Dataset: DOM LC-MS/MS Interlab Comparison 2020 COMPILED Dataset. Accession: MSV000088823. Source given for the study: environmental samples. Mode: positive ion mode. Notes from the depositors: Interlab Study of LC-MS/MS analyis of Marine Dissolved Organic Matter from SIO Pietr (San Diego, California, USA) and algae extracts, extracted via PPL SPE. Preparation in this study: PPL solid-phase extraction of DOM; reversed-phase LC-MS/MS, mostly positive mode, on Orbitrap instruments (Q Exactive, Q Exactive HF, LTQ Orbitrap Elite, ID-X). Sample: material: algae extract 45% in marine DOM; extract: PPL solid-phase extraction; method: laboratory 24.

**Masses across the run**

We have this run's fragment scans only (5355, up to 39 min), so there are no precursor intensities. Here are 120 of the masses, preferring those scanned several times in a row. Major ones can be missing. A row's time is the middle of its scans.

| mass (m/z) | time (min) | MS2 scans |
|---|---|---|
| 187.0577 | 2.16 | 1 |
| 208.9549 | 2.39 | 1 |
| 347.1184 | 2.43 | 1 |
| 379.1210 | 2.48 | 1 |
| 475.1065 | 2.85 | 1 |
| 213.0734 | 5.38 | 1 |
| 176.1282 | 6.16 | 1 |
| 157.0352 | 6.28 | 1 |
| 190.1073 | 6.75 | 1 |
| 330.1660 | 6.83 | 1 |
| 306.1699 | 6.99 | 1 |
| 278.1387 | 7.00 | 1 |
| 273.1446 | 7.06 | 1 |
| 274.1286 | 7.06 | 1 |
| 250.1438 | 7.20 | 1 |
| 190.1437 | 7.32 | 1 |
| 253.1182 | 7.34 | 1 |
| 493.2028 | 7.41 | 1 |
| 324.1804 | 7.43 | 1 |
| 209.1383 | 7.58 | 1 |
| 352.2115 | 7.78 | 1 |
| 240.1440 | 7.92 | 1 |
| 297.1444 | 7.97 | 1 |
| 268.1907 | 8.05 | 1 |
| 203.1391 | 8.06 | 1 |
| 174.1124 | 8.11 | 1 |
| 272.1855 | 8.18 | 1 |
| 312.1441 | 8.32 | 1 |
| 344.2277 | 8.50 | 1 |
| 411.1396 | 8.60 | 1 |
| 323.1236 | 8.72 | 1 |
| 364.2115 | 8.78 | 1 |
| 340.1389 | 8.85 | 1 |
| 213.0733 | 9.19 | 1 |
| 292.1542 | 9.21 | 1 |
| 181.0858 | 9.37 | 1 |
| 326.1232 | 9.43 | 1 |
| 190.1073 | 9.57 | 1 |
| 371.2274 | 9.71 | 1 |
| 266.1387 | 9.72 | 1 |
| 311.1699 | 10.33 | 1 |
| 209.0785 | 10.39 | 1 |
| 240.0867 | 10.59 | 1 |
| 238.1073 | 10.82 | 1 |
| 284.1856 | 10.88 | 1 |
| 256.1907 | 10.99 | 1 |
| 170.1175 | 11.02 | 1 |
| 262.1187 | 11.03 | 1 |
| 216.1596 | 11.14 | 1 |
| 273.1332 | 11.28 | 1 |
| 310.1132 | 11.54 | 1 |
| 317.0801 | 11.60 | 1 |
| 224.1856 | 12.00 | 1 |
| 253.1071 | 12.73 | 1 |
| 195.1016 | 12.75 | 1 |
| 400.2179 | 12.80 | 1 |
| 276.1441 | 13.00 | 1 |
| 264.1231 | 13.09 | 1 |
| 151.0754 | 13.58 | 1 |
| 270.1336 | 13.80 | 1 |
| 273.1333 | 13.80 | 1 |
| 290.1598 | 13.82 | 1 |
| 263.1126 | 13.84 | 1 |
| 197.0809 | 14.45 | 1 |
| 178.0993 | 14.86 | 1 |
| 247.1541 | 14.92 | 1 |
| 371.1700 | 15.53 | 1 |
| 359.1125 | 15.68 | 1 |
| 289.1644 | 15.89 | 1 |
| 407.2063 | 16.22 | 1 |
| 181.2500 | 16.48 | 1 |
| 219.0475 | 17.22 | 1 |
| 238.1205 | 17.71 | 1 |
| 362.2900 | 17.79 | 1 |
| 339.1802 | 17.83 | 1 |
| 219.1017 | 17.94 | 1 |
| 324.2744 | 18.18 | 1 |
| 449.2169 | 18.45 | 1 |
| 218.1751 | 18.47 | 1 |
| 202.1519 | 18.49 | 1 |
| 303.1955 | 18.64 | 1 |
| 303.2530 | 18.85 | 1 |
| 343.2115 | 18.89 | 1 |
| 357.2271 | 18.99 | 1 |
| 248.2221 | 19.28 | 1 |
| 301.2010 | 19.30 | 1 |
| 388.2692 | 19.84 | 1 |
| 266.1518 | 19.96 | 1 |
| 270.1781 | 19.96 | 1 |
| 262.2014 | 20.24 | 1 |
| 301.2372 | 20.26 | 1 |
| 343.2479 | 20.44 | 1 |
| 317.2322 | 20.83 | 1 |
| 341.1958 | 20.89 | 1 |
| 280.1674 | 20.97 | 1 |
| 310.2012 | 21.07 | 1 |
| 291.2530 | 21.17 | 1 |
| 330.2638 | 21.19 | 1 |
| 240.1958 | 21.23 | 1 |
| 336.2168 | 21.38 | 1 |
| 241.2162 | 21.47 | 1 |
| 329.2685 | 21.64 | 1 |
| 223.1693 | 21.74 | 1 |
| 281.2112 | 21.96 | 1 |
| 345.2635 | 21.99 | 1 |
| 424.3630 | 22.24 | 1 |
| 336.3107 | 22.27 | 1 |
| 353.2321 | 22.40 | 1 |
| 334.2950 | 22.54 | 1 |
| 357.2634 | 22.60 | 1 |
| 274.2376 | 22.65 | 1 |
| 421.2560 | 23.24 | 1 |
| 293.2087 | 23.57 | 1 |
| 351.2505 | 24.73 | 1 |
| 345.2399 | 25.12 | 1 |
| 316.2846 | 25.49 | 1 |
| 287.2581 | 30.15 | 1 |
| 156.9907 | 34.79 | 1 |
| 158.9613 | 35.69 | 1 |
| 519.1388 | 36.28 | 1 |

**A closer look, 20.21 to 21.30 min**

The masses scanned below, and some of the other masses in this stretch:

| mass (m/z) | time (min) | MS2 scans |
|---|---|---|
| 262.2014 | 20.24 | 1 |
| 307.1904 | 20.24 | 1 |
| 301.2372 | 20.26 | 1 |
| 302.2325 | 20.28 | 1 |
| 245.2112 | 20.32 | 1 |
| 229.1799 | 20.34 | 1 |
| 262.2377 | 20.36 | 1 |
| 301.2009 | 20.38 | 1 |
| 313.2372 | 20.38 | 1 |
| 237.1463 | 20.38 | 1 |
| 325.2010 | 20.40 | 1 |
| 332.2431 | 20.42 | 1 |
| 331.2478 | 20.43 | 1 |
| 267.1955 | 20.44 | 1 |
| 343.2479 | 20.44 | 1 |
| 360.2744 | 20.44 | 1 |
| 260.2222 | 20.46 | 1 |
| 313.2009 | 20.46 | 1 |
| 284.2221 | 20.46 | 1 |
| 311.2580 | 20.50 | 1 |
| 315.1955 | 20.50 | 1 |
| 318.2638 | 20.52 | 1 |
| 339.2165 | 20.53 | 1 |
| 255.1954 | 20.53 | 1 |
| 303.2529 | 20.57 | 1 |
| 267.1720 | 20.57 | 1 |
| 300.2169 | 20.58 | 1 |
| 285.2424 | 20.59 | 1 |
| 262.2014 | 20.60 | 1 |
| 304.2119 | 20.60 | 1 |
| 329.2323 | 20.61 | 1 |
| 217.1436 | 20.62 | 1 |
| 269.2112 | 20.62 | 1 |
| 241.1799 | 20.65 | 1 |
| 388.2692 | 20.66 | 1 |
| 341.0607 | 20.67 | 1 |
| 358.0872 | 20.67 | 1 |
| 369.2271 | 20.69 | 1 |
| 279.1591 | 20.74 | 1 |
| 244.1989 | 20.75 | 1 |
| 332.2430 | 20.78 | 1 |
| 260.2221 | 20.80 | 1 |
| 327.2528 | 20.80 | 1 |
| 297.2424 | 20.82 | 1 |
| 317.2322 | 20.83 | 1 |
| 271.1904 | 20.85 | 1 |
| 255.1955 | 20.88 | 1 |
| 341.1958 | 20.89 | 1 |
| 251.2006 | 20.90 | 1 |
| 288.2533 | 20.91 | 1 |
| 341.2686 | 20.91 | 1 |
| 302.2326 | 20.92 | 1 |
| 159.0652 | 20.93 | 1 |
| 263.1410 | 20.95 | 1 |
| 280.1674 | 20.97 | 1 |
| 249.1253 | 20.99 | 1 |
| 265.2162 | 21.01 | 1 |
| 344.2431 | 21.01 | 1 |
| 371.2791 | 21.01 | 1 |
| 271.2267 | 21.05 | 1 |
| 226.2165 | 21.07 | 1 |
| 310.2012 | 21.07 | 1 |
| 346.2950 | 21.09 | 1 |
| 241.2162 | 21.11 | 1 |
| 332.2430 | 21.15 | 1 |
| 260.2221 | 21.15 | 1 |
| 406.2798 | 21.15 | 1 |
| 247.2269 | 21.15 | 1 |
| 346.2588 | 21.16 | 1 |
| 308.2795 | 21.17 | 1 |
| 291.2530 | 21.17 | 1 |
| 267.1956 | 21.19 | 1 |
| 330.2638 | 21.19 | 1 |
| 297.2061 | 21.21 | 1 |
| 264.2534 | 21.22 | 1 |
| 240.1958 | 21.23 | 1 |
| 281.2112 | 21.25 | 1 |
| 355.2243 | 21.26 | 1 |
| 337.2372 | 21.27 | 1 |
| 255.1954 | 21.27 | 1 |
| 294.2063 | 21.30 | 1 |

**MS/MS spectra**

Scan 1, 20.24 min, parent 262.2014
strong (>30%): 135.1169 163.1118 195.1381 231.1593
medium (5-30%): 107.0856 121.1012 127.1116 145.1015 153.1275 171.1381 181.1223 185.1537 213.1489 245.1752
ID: Tentatively Dimethyl undecanedioate, COC(=O)CCCCCCCCCC(=O)OC or a related isomer (C13H24O4, [M+NH4]+). Estimated probability 0.51.
Structure candidates for C13H24O4 [M+NH4]+, most likely first:
  Dimethyl undecanedioate, COC(=O)CCCCCCCCCC(=O)OC: 0.46
  Brassylic acid, O=C(O)CCCCCCCCCCCC(=O)O: 0.03
  12-methoxy-12-oxododecanoic acid, COC(=O)CCCCCCCCCCC(=O)O: 0.03
  none of these: 0.48
Assigned peaks:
  107.0856: C8H11+
  121.1012: C9H13+
  127.1116: C8H15O+
  135.1169: C10H15+
  145.1015: C11H13+
  153.1275: C10H17O+
  163.1118: C11H15O+
  171.1381: C10H19O2+ (C3H9NO2 lost)
  181.1223: C11H17O2+
  185.1537: C11H21O2+ (C2H7NO2 lost)
  195.1381: C12H19O2+
  213.1489: C12H21O3+
  231.1593: C12H23O4+ (CH5N lost)
  245.1752: C13H25O4+ (NH3 lost)

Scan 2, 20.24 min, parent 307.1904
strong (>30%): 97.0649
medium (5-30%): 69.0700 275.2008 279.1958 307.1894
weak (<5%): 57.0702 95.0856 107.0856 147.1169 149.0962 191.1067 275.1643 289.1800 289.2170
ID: Ion formula C18H27O4+; adduct and structure open. Estimated probability 0.99.
Assigned peaks:
  69.0700: C5H9+
  97.0649: C6H9O+
  191.1067: C12H15O2+
  275.1643: C17H23O3+ (CH4O lost)
  279.1958: C17H27O3+ (CO lost)
  289.1800: C18H25O3+ (H2O lost)
  307.1894: precursor

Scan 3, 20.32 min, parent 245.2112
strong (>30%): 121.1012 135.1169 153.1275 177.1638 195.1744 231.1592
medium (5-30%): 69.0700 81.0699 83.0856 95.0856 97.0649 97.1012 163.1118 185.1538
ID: Likely formula C14H28O3 ([M+H]+, ion C14H29O3+). Estimated probability 0.99.
Assigned peaks:
  69.0700: C5H9+
  81.0699: C6H9+
  83.0856: C6H11+
  95.0856: C7H11+
  97.0649: C6H9O+
  97.1012: C7H13+
  121.1012: C9H13+
  177.1638: C13H21+
  185.1538: C11H21O2+ (C3H8O lost)
  195.1744: C13H23O+

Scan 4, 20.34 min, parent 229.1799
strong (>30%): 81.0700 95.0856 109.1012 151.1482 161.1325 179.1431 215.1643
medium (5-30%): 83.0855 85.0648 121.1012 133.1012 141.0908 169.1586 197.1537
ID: Level 3: related to FA 12:1;O, with +CH2 (+14.0157 Da). That gives C13H24O3 ([M+H]+). The link is tentative.
Assigned peaks:
  81.0700: C6H9+
  83.0855: C6H11+
  85.0648: C5H9O+
  95.0856: C7H11+
  109.1012: C8H13+
  121.1012: C9H13+
  133.1012: C10H13+
  141.0908: C8H13O2+ (C5H12O lost)
  151.1482: C11H19+ (C2H6O3 lost)
  161.1325: C12H17+
  169.1586: C11H21O+ (C2H4O2 lost)
  179.1431: C12H19O+
  197.1537: C12H21O2+ (CH4O lost)

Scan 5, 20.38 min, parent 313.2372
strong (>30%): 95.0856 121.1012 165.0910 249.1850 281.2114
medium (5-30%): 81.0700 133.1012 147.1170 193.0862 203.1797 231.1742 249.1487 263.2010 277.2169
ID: Likely formula C18H32O4 ([M+H]+, ion C18H33O4+). Estimated probability 0.83.
Assigned peaks:
  81.0700: C6H9+
  95.0856: C7H11+
  121.1012: C9H13+
  133.1012: C10H13+
  147.1170: C11H15+
  165.0910: C10H13O2+
  203.1797: C15H23+
  231.1742: C16H23O+
  249.1850: C16H25O2+
  263.2010: C17H27O2+
  277.2169: C18H29O2+ (2 H2O lost)
  281.2114: C17H29O3+ (CH4O lost)

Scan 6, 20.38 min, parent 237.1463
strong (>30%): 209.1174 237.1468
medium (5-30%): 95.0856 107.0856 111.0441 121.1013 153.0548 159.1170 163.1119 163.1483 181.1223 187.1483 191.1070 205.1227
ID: Ion formula C12H22NaO3+; adduct and structure open. This ion alone may not settle the call. Some main peaks are unassigned, so the spectrum may be mixed.

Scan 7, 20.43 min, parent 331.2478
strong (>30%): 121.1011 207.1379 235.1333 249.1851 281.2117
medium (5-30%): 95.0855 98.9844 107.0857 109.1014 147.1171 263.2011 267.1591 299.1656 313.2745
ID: Likely formula C18H34O5 ([M+H]+, ion C18H35O5+). Estimated probability 0.98.
Assigned peaks:
  95.0855: C7H11+
  107.0857: C8H11+
  109.1014: C8H13+
  121.1011: C9H13+
  147.1171: C11H15+
  249.1851: C16H25O2+
  263.2011: C17H27O2+
  281.2117: C17H29O3+

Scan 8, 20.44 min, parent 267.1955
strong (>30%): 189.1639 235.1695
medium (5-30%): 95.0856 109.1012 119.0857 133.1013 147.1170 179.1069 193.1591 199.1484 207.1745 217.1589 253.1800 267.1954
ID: Level 3: related to the [M+H]+ ion of Methyl jasmonate, CCC=CCC1C(=O)CCC1CC(=O)OC, with +C3H6 (+42.0470 Da). So [M+H]+ of C16H26O3. The link is tentative.
Assigned peaks:
  95.0856: C7H11+
  109.1012: C8H13+
  119.0857: C9H11+
  133.1013: C10H13+
  147.1170: C11H15+
  179.1069: C11H15O2+ (C5H12O lost)
  189.1639: C14H21+ (C2H6O3 lost)
  193.1591: C13H21O+ (C3H6O2 lost)
  207.1745: C14H23O+ (C2H4O2 lost)
  217.1589: C15H21O+
  235.1695: C15H23O2+ (CH4O lost)
  267.1954: precursor

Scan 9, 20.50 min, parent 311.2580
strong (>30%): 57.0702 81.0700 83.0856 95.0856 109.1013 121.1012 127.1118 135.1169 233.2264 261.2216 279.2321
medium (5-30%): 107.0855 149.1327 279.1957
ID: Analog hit: 8-hydroxy-8-(3-octyloxiran-2-yl)octanoic acid | CCCCCCCCC1OC1C(O)CCCCCCC(=O)O | [M+H-H2O]+ | delta +14.0157 | +CH2. Ion formula C19H35O3+. The formula is firmer than the structure.
Assigned peaks:
  57.0702: C4H9+
  81.0700: C6H9+
  83.0856: C6H11+
  95.0856: C7H11+
  107.0855: C8H11+
  109.1013: C8H13+
  121.1012: C9H13+
  135.1169: C10H15+
  149.1327: C11H17+
  233.2264: C17H29+ (C2H6O3 lost)
  261.2216: C18H29O+
  279.2321: C18H31O2+ (CH4O lost)

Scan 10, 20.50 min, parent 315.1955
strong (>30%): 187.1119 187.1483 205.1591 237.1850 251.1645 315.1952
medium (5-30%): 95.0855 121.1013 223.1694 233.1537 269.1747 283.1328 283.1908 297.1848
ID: Ion formula C20H27O3+; adduct and structure open. Estimated probability 1.00.
Assigned peaks:
  95.0855: C7H11+
  121.1013: C9H13+
  187.1119: C13H15O+
  187.1483: C14H19+
  205.1591: C14H21O+
  223.1694: C14H23O2+ (C6H4O lost)
  233.1537: C15H21O2+ (C5H6O lost)
  251.1645: C15H23O3+ (C5H4 lost)
  297.1848: C20H25O2+ (H2O lost)
  315.1952: precursor

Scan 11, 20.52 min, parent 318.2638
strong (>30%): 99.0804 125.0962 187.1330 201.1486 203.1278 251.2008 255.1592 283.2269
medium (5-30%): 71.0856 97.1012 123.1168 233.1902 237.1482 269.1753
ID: Likely formula C17H32O4 ([M+NH4]+, ion C17H36NO4+). Estimated probability 0.99.
Assigned peaks:
  71.0856: C5H11+
  97.1012: C7H13+
  99.0804: C6H11O+
  123.1168: C9H15+
  125.0962: C8H13O+
  187.1330: C10H19O3+
  201.1486: C11H21O3+
  203.1278: C10H19O4+
  233.1902: C16H25O+
  251.2008: C16H27O2+
  283.2269: C17H31O3+ (H2O + NH3 lost)

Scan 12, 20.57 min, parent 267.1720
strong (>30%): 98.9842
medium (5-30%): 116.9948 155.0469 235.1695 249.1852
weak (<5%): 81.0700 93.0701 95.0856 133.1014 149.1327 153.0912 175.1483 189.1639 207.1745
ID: Likely Tributyl phosphate, CCCCOP(=O)(OCCCC)OCCCC (C12H27O4P, [M+H]+). Estimated probability 0.81.
Structure candidates for C12H27O4P [M+H]+, most likely first:
  Tributyl phosphate, CCCCOP(=O)(OCCCC)OCCCC: 0.81
  none of these: 0.19
Assigned peaks:
  98.9842: H4O4P+
  155.0469: C4H12O4P+

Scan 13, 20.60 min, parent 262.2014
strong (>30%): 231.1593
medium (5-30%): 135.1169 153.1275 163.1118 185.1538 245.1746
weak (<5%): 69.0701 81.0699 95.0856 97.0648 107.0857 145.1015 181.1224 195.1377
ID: Tentatively Dimethyl undecanedioate, COC(=O)CCCCCCCCCC(=O)OC or a related isomer (C13H24O4, [M+NH4]+). Estimated probability 0.52.
Structure candidates for C13H24O4 [M+NH4]+, most likely first:
  Dimethyl undecanedioate, COC(=O)CCCCCCCCCC(=O)OC: 0.49
  Brassylic acid, O=C(O)CCCCCCCCCCCC(=O)O: 0.03
  12-methoxy-12-oxododecanoic acid, COC(=O)CCCCCCCCCCC(=O)O: 0.03
  none of these: 0.45
Assigned peaks:
  135.1169: C10H15+
  153.1275: C10H17O+
  163.1118: C11H15O+
  185.1538: C11H21O2+ (C2H7NO2 lost)
  231.1593: C12H23O4+ (CH5N lost)
  245.1746: C13H25O4+ (NH3 lost)

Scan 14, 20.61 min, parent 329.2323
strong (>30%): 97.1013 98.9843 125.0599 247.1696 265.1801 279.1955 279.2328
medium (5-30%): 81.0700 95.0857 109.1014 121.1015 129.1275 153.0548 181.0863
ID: Likely formula C18H32O5 ([M+H]+, ion C18H33O5+). Estimated probability 0.85.
Assigned peaks:
  81.0700: C6H9+
  95.0857: C7H11+
  97.1013: C7H13+
  109.1014: C8H13+
  121.1015: C9H13+
  125.0599: C7H9O2+
  129.1275: C8H17O+
  153.0548: C8H9O3+
  247.1696: C16H23O2+
  265.1801: C16H25O3+
  279.1955: C17H27O3+

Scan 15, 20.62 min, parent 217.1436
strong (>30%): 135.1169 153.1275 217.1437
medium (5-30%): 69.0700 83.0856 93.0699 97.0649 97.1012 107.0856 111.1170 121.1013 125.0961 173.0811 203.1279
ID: Likely Undecanedioic acid, O=C(O)CCCCCCCCCC(=O)O (C11H20O4, [M+H]+). Estimated probability 0.85.
Structure candidates for C11H20O4 [M+H]+, most likely first:
  Undecanedioic acid, O=C(O)CCCCCCCCCC(=O)O: 0.85
  none of these: 0.15
Assigned peaks:
  69.0700: C5H9+
  83.0856: C6H11+
  93.0699: C7H9+
  97.0649: C6H9O+
  97.1012: C7H13+
  107.0856: C8H11+
  111.1170: C8H15+
  121.1013: C9H13+
  125.0961: C8H13O+ (C3H8O3 lost)
  135.1169: C10H15+
  153.1275: C10H17O+ (CH2O2 + H2O lost)
  173.0811: C8H13O4+ (C3H8 lost)
  203.1279: C10H19O4+ (CH2 lost)
  217.1437: precursor

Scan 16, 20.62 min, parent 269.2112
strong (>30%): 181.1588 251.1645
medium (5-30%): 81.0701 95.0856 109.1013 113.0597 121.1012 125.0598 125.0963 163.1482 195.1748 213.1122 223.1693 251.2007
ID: Ion formula C16H29O3+; adduct and structure open. Estimated probability 0.95.
Assigned peaks:
  81.0701: C6H9+
  95.0856: C7H11+
  109.1013: C8H13+
  113.0597: C6H9O2+
  121.1012: C9H13+
  125.0598: C7H9O2+
  125.0963: C8H13O+
  163.1482: C12H19+
  181.1588: C12H21O+ (C4H8O2 lost)
  195.1748: C13H23O+ (C3H6O2 lost)
  223.1693: C14H23O2+ (C2H6O lost)
  251.2007: C16H27O2+ (H2O lost)

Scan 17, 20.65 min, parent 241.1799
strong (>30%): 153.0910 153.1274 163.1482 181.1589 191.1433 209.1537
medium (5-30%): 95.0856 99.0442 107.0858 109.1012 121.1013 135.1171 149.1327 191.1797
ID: Ion formula C14H25O3+; adduct and structure open. Estimated probability 1.00.
Assigned peaks:
  95.0856: C7H11+
  99.0442: C5H7O2+
  107.0858: C8H11+
  109.1012: C8H13+
  121.1013: C9H13+
  135.1171: C10H15+
  149.1327: C11H17+ (C3H8O3 lost)
  153.0910: C9H13O2+ (C5H12O lost)
  153.1274: C10H17O+ (C4H8O2 lost)
  163.1482: C12H19+ (C2H6O3 lost)
  181.1589: C12H21O+ (C2H4O2 lost)
  191.1433: C13H19O+
  209.1537: C13H21O2+ (CH4O lost)

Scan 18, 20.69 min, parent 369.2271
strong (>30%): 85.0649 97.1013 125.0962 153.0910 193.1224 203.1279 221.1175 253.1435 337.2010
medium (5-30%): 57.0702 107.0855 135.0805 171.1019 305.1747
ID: Ion formula C20H33O6+; adduct and structure open. Estimated probability 0.97.
Assigned peaks:
  57.0702: C4H9+
  85.0649: C5H9O+
  97.1013: C7H13+
  107.0855: C8H11+
  125.0962: C8H13O+
  135.0805: C9H11O+
  153.0910: C9H13O2+
  171.1019: C9H15O3+
  193.1224: C12H17O2+
  203.1279: C10H19O4+
  221.1175: C13H17O3+
  253.1435: C14H21O4+
  305.1747: C18H25O4+
  337.2010: C19H29O5+ (CH4O lost)

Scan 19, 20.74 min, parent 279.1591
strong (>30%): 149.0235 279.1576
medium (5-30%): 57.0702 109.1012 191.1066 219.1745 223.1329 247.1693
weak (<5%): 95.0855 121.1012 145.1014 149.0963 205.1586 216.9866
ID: Likely formula C16H22O4 ([M+H]+, ion C16H23O4+). Estimated probability 0.89.
Assigned peaks:
  57.0702: C4H9+
  95.0855: C7H11+
  109.1012: C8H13+
  121.1012: C9H13+
  145.1014: C11H13+
  149.0235: C8H5O3+
  149.0963: C10H13O+
  191.1066: C12H15O2+ (C4H8O2 lost)
  205.1586: C14H21O+ (C2H2O3 lost)
  223.1329: C13H19O3+ (C3H4O lost)
  279.1576: precursor

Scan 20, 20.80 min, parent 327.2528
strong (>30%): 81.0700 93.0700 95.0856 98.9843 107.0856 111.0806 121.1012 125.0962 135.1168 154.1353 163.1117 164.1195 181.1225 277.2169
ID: Likely formula C19H34O4 ([M+H]+, ion C19H35O4+). Estimated probability 0.86.
Assigned peaks:
  81.0700: C6H9+
  93.0700: C7H9+
  95.0856: C7H11+
  107.0856: C8H11+
  111.0806: C7H11O+
  121.1012: C9H13+
  125.0962: C8H13O+
  135.1168: C10H15+
  163.1117: C11H15O+
  164.1195: C11H16O+•
  181.1225: C11H17O2+
  277.2169: C18H29O2+

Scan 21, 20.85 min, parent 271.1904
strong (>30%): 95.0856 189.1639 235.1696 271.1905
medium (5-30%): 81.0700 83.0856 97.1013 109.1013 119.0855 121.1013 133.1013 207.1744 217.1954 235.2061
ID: Likely formula C15H26O4 ([M+H]+, ion C15H27O4+). Estimated probability 0.83.
Assigned peaks:
  81.0700: C6H9+
  83.0856: C6H11+
  95.0856: C7H11+
  97.1013: C7H13+
  109.1013: C8H13+
  119.0855: C9H11+
  121.1013: C9H13+
  133.1013: C10H13+
  189.1639: C14H21+
  207.1744: C14H23O+ (CH2O2 + H2O lost)
  235.1696: C15H23O2+ (2 H2O lost)
  271.1905: precursor

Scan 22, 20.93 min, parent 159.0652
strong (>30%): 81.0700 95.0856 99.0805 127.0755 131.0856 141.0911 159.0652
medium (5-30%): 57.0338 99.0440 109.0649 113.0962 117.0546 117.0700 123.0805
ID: Likely formula C7H10O4 ([M+H]+, ion C7H11O4+).

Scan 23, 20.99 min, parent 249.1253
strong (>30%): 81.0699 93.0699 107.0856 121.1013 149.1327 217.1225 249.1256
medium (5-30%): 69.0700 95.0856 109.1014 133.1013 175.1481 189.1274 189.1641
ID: Ion formula C13H22KO2+; adduct and structure open. This ion alone may not settle the call. Estimated probability 0.91.
Assigned peaks:
  69.0700: C5H9+
  81.0699: C6H9+
  93.0699: C7H9+
  95.0856: C7H11+
  107.0856: C8H11+
  109.1014: C8H13+
  121.1013: C9H13+
  133.1013: C10H13+
  149.1327: C11H17+ (C2H5KO2 lost)
  175.1481: C13H19+
  249.1256: precursor

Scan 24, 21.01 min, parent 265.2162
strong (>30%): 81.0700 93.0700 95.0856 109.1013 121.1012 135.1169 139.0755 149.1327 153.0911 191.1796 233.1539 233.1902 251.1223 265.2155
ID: Ion formula C17H29O2+; adduct and structure open. Estimated probability 1.00.
Assigned peaks:
  81.0700: C6H9+
  93.0700: C7H9+
  95.0856: C7H11+
  109.1013: C8H13+
  121.1012: C9H13+
  135.1169: C10H15+
  139.0755: C8H11O2+
  149.1327: C11H17+
  153.0911: C9H13O2+
  191.1796: C14H23+ (C3H6O2 lost)
  233.1902: C16H25O+ (CH4O lost)
  265.2155: precursor

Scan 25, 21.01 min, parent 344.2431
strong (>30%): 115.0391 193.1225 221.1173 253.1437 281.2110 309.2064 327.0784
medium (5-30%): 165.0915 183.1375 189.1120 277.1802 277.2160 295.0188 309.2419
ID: Likely formula C18H30O5 ([M+NH4]+, ion C18H34NO5+). Estimated probability 0.91.
Assigned peaks:
  115.0391: C5H7O3+
  165.0915: C10H13O2+
  183.1375: C11H19O2+
  189.1120: C9H17O4+
  277.1802: C17H25O3+
  281.2110: C17H29O3+ (CH5NO2 lost)
  309.2064: C18H29O4+ (H2O + NH3 lost)

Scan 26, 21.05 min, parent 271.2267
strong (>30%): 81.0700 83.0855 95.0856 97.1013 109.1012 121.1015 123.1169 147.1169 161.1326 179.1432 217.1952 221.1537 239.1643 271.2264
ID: Ion formula C16H31O3+; adduct and structure open. Estimated probability 0.96.
Assigned peaks:
  81.0700: C6H9+
  83.0855: C6H11+
  95.0856: C7H11+
  97.1013: C7H13+
  109.1012: C8H13+
  121.1015: C9H13+
  123.1169: C9H15+
  147.1169: C11H15+
  217.1952: C16H25+ (3 H2O lost)
  271.2264: precursor

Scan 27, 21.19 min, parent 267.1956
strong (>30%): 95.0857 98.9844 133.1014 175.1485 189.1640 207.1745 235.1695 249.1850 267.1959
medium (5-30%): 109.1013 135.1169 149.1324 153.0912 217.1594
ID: Ion formula C16H27O3+; adduct and structure open. Estimated probability 1.00.
Assigned peaks:
  95.0857: C7H11+
  109.1013: C8H13+
  133.1014: C10H13+
  135.1169: C10H15+
  149.1324: C11H17+
  153.0912: C9H13O2+
  175.1485: C13H19+ (C3H8O3 lost)
  189.1640: C14H21+ (C2H6O3 lost)
  207.1745: C14H23O+ (C2H4O2 lost)
  217.1594: C15H21O+
  235.1695: C15H23O2+ (CH4O lost)
  249.1850: C16H25O2+ (H2O lost)
  267.1959: precursor

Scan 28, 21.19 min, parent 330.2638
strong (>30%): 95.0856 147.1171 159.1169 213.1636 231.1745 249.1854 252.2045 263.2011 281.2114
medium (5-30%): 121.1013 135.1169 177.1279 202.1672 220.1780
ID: Likely formula C18H32O4 ([M+NH4]+, ion C18H36NO4+). Estimated probability 0.98.
Assigned peaks:
  95.0856: C7H11+
  121.1013: C9H13+
  135.1169: C10H15+
  147.1171: C11H15+
  159.1169: C12H15+
  177.1279: C12H17O+
  213.1636: C16H21+
  231.1745: C16H23O+
  249.1854: C16H25O2+
  263.2011: C17H27O2+
  281.2114: C17H29O3+

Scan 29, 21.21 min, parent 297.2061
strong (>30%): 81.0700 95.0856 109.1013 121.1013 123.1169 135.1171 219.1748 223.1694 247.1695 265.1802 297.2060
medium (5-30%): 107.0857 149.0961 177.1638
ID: Ion formula C17H29O4+; adduct and structure open. Estimated probability 0.97.
Assigned peaks:
  81.0700: C6H9+
  95.0856: C7H11+
  107.0857: C8H11+
  109.1013: C8H13+
  121.1013: C9H13+
  123.1169: C9H15+
  135.1171: C10H15+
  149.0961: C10H13O+
  177.1638: C13H21+
  219.1748: C15H23O+ (C2H6O3 lost)
  223.1694: C14H23O2+ (C3H6O2 lost)
  247.1695: C16H23O2+
  265.1802: C16H25O3+ (CH4O lost)
  297.2060: precursor

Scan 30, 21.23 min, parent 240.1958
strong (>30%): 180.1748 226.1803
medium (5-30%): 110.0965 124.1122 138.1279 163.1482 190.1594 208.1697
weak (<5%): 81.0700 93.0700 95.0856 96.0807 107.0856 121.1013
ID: Ion formula C14H26NO2+; adduct and structure open. Estimated probability 0.99.
Assigned peaks:
  110.0965: C7H12N+
  124.1122: C8H14N+
  138.1279: C9H16N+
  163.1482: C12H19+ (C2H7NO2 lost)
  180.1748: C12H22N+ (C2H4O2 lost)
  190.1594: C13H20N+
  208.1697: C13H22NO+ (CH4O lost)
  226.1803: C13H24NO2+ (CH2 lost)

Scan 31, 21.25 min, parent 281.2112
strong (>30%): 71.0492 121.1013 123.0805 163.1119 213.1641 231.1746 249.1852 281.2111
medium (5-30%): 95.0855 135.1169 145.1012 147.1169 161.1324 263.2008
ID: Ion formula C17H29O3+; adduct and structure open. Estimated probability 1.00.
Assigned peaks:
  71.0492: C4H7O+
  95.0855: C7H11+
  121.1013: C9H13+
  123.0805: C8H11O+
  135.1169: C10H15+
  145.1012: C11H13+
  147.1169: C11H15+
  161.1324: C12H17+
  163.1119: C11H15O+
  213.1641: C16H21+
  231.1746: C16H23O+
  249.1852: C16H25O2+ (CH4O lost)
  263.2008: C17H27O2+ (H2O lost)
  281.2111: precursor

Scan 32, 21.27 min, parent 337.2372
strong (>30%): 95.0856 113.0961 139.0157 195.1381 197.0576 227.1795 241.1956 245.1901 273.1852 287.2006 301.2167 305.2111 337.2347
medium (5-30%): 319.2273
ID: Ion formula C20H33O4+; adduct and structure open. Estimated probability 1.00.
Assigned peaks:
  95.0856: C7H11+
  113.0961: C7H13O+
  195.1381: C12H19O2+
  227.1795: C17H23+
  241.1956: C18H25+
  245.1901: C17H25O+ (C3H8O3 lost)
  273.1852: C18H25O2+
  287.2006: C19H27O2+
  301.2167: C20H29O2+ (2 H2O lost)
  305.2111: C19H29O3+ (CH4O lost)
  319.2273: C20H31O3+ (H2O lost)
  337.2347: precursor

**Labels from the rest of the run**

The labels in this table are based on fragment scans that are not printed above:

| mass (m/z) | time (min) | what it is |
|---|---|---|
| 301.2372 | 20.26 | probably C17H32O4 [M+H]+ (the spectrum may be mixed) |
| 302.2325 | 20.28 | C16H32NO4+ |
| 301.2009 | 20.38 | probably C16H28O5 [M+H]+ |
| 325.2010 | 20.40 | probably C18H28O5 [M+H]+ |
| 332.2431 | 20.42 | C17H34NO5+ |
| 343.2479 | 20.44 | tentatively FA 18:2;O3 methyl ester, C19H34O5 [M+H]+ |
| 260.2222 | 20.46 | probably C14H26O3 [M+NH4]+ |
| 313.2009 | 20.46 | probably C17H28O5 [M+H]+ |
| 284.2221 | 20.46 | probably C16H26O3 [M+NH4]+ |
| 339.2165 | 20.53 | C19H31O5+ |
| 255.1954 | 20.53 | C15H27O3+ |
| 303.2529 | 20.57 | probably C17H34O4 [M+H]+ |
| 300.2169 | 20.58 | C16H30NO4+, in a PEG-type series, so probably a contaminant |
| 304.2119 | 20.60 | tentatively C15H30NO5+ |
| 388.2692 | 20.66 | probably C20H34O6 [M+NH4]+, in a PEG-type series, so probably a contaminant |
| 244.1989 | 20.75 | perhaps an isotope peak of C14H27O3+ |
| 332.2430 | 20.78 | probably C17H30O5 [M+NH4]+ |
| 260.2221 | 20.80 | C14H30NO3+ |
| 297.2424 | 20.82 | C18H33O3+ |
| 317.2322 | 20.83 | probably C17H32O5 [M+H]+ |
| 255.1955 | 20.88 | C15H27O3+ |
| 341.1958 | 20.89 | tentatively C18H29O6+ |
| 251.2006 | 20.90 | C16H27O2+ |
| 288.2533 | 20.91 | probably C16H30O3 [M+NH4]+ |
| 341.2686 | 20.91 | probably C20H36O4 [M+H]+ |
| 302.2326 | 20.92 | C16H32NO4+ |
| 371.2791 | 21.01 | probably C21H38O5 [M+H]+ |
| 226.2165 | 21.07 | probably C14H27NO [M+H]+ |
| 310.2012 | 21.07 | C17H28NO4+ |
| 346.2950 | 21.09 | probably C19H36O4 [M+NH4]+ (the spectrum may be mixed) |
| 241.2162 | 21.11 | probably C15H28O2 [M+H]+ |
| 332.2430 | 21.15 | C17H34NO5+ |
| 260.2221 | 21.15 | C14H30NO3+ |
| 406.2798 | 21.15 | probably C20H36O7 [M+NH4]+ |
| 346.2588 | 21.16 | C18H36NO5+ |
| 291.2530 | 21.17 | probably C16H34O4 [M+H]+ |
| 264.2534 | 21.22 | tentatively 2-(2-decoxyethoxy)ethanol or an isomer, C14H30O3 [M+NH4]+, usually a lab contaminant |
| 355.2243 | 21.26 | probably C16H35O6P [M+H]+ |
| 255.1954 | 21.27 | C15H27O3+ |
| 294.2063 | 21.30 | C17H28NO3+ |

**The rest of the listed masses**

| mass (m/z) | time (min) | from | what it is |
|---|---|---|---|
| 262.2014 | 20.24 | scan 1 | tentatively Dimethyl undecanedioate or an isomer, C13H24O4 [M+NH4]+, usually a lab contaminant |
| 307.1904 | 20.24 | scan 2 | C18H27O4+ |
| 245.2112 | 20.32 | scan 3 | probably C14H28O3 [M+H]+ |
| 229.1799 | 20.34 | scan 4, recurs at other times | probably C13H24O3 [M+H]+ (perhaps background, or a peak's tail) |
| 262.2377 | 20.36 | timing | probably [M+NH4]+ of the molecule that gives 245.2112 (C14H28O3) |
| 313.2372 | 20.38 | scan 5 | probably C18H32O4 [M+H]+ |
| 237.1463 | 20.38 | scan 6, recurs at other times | probably C12H22NaO3+ (the spectrum may be mixed) (perhaps background, or a peak's tail) |
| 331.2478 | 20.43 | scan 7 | probably C18H34O5 [M+H]+ |
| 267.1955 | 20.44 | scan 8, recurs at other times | probably C16H26O3 [M+H]+ (perhaps background, or a peak's tail) |
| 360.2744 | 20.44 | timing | probably [M+NH4]+ of the molecule that gives 343.2479 (tentatively FA 18:2;O3 methyl ester) |
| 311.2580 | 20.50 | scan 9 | C19H35O3+ |
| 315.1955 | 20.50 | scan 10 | C20H27O3+ |
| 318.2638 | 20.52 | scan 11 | probably C17H32O4 [M+NH4]+ |
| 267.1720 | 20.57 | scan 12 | likely Tributyl phosphate, C12H27O4P [M+H]+, usually a lab contaminant |
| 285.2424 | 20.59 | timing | probably [M+H-H2O]+ of the molecule that gives 303.2529 (C17H34O4) |
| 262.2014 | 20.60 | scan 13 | tentatively Dimethyl undecanedioate or an isomer, C13H24O4 [M+NH4]+, usually a lab contaminant |
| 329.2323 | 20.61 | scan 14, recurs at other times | probably C18H32O5 [M+H]+ (perhaps background, or a peak's tail) |
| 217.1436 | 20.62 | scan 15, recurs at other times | likely Undecanedioic acid, C11H20O4 [M+H]+ (perhaps background, or a peak's tail) |
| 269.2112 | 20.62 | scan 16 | C16H29O3+ |
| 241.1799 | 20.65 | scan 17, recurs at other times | C14H25O3+ (perhaps background, or a peak's tail) |
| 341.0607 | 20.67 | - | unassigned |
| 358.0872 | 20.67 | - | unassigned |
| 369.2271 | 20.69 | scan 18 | C20H33O6+ |
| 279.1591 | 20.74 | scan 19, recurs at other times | probably C16H22O4 [M+H]+ (perhaps background, or a peak's tail) |
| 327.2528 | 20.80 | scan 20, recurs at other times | probably C19H34O4 [M+H]+ (perhaps background, or a peak's tail) |
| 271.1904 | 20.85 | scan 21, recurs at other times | probably C15H26O4 [M+H]+ (perhaps background, or a peak's tail) |
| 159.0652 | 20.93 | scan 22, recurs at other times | probably C7H10O4 [M+H]+ (perhaps background, or a peak's tail) |
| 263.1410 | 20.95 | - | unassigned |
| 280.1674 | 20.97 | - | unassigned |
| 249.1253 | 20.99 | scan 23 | probably C13H22KO2+ |
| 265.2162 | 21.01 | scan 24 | C17H29O2+ |
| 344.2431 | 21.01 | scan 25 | probably C18H30O5 [M+NH4]+, in a PEG-type series, so probably a contaminant |
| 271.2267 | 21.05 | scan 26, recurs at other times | C16H31O3+ (perhaps background, or a peak's tail) |
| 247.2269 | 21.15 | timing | probably [M+H]+ of the molecule that gives 264.2534 (tentatively 2-(2-decoxyethoxy)ethanol or an isomer), usually a lab contaminant |
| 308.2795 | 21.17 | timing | probably [M+NH4]+ of the molecule that gives 291.2530 (C16H34O4) |
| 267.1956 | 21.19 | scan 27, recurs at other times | C16H27O3+ (perhaps background, or a peak's tail) |
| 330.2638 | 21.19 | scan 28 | probably C18H32O4 [M+NH4]+ |
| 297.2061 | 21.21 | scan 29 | C17H29O4+ |
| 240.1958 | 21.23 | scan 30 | C14H26NO2+ |
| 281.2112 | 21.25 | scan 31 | C17H29O3+ |
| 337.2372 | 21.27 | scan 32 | C20H33O4+ |

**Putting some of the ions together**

- At 20.32 min, 2 masses probably come from one molecule, C14H28O3: 245.2112 [M+H]+ and 262.2377 [M+NH4]+.
- At 20.44 min, 2 masses probably come from one molecule, tentatively FA 18:2;O3 methyl ester (C19H34O5): 343.2479 [M+H]+ and 360.2744 [M+NH4]+.
- At 20.57 min, 2 masses probably come from one molecule, C17H34O4: 303.2529 [M+H]+ and 285.2424 [M+H-H2O]+.
- At 21.17 min, 2 masses probably come from one molecule, C16H34O4: 291.2530 [M+H]+ and 308.2795 [M+NH4]+.
- At 21.22 min, 2 masses probably come from one molecule, tentatively 2-(2-decoxyethoxy)ethanol or an isomer (C14H30O3), usually a lab contaminant: 264.2534 [M+NH4]+ and 247.2269 [M+H]+.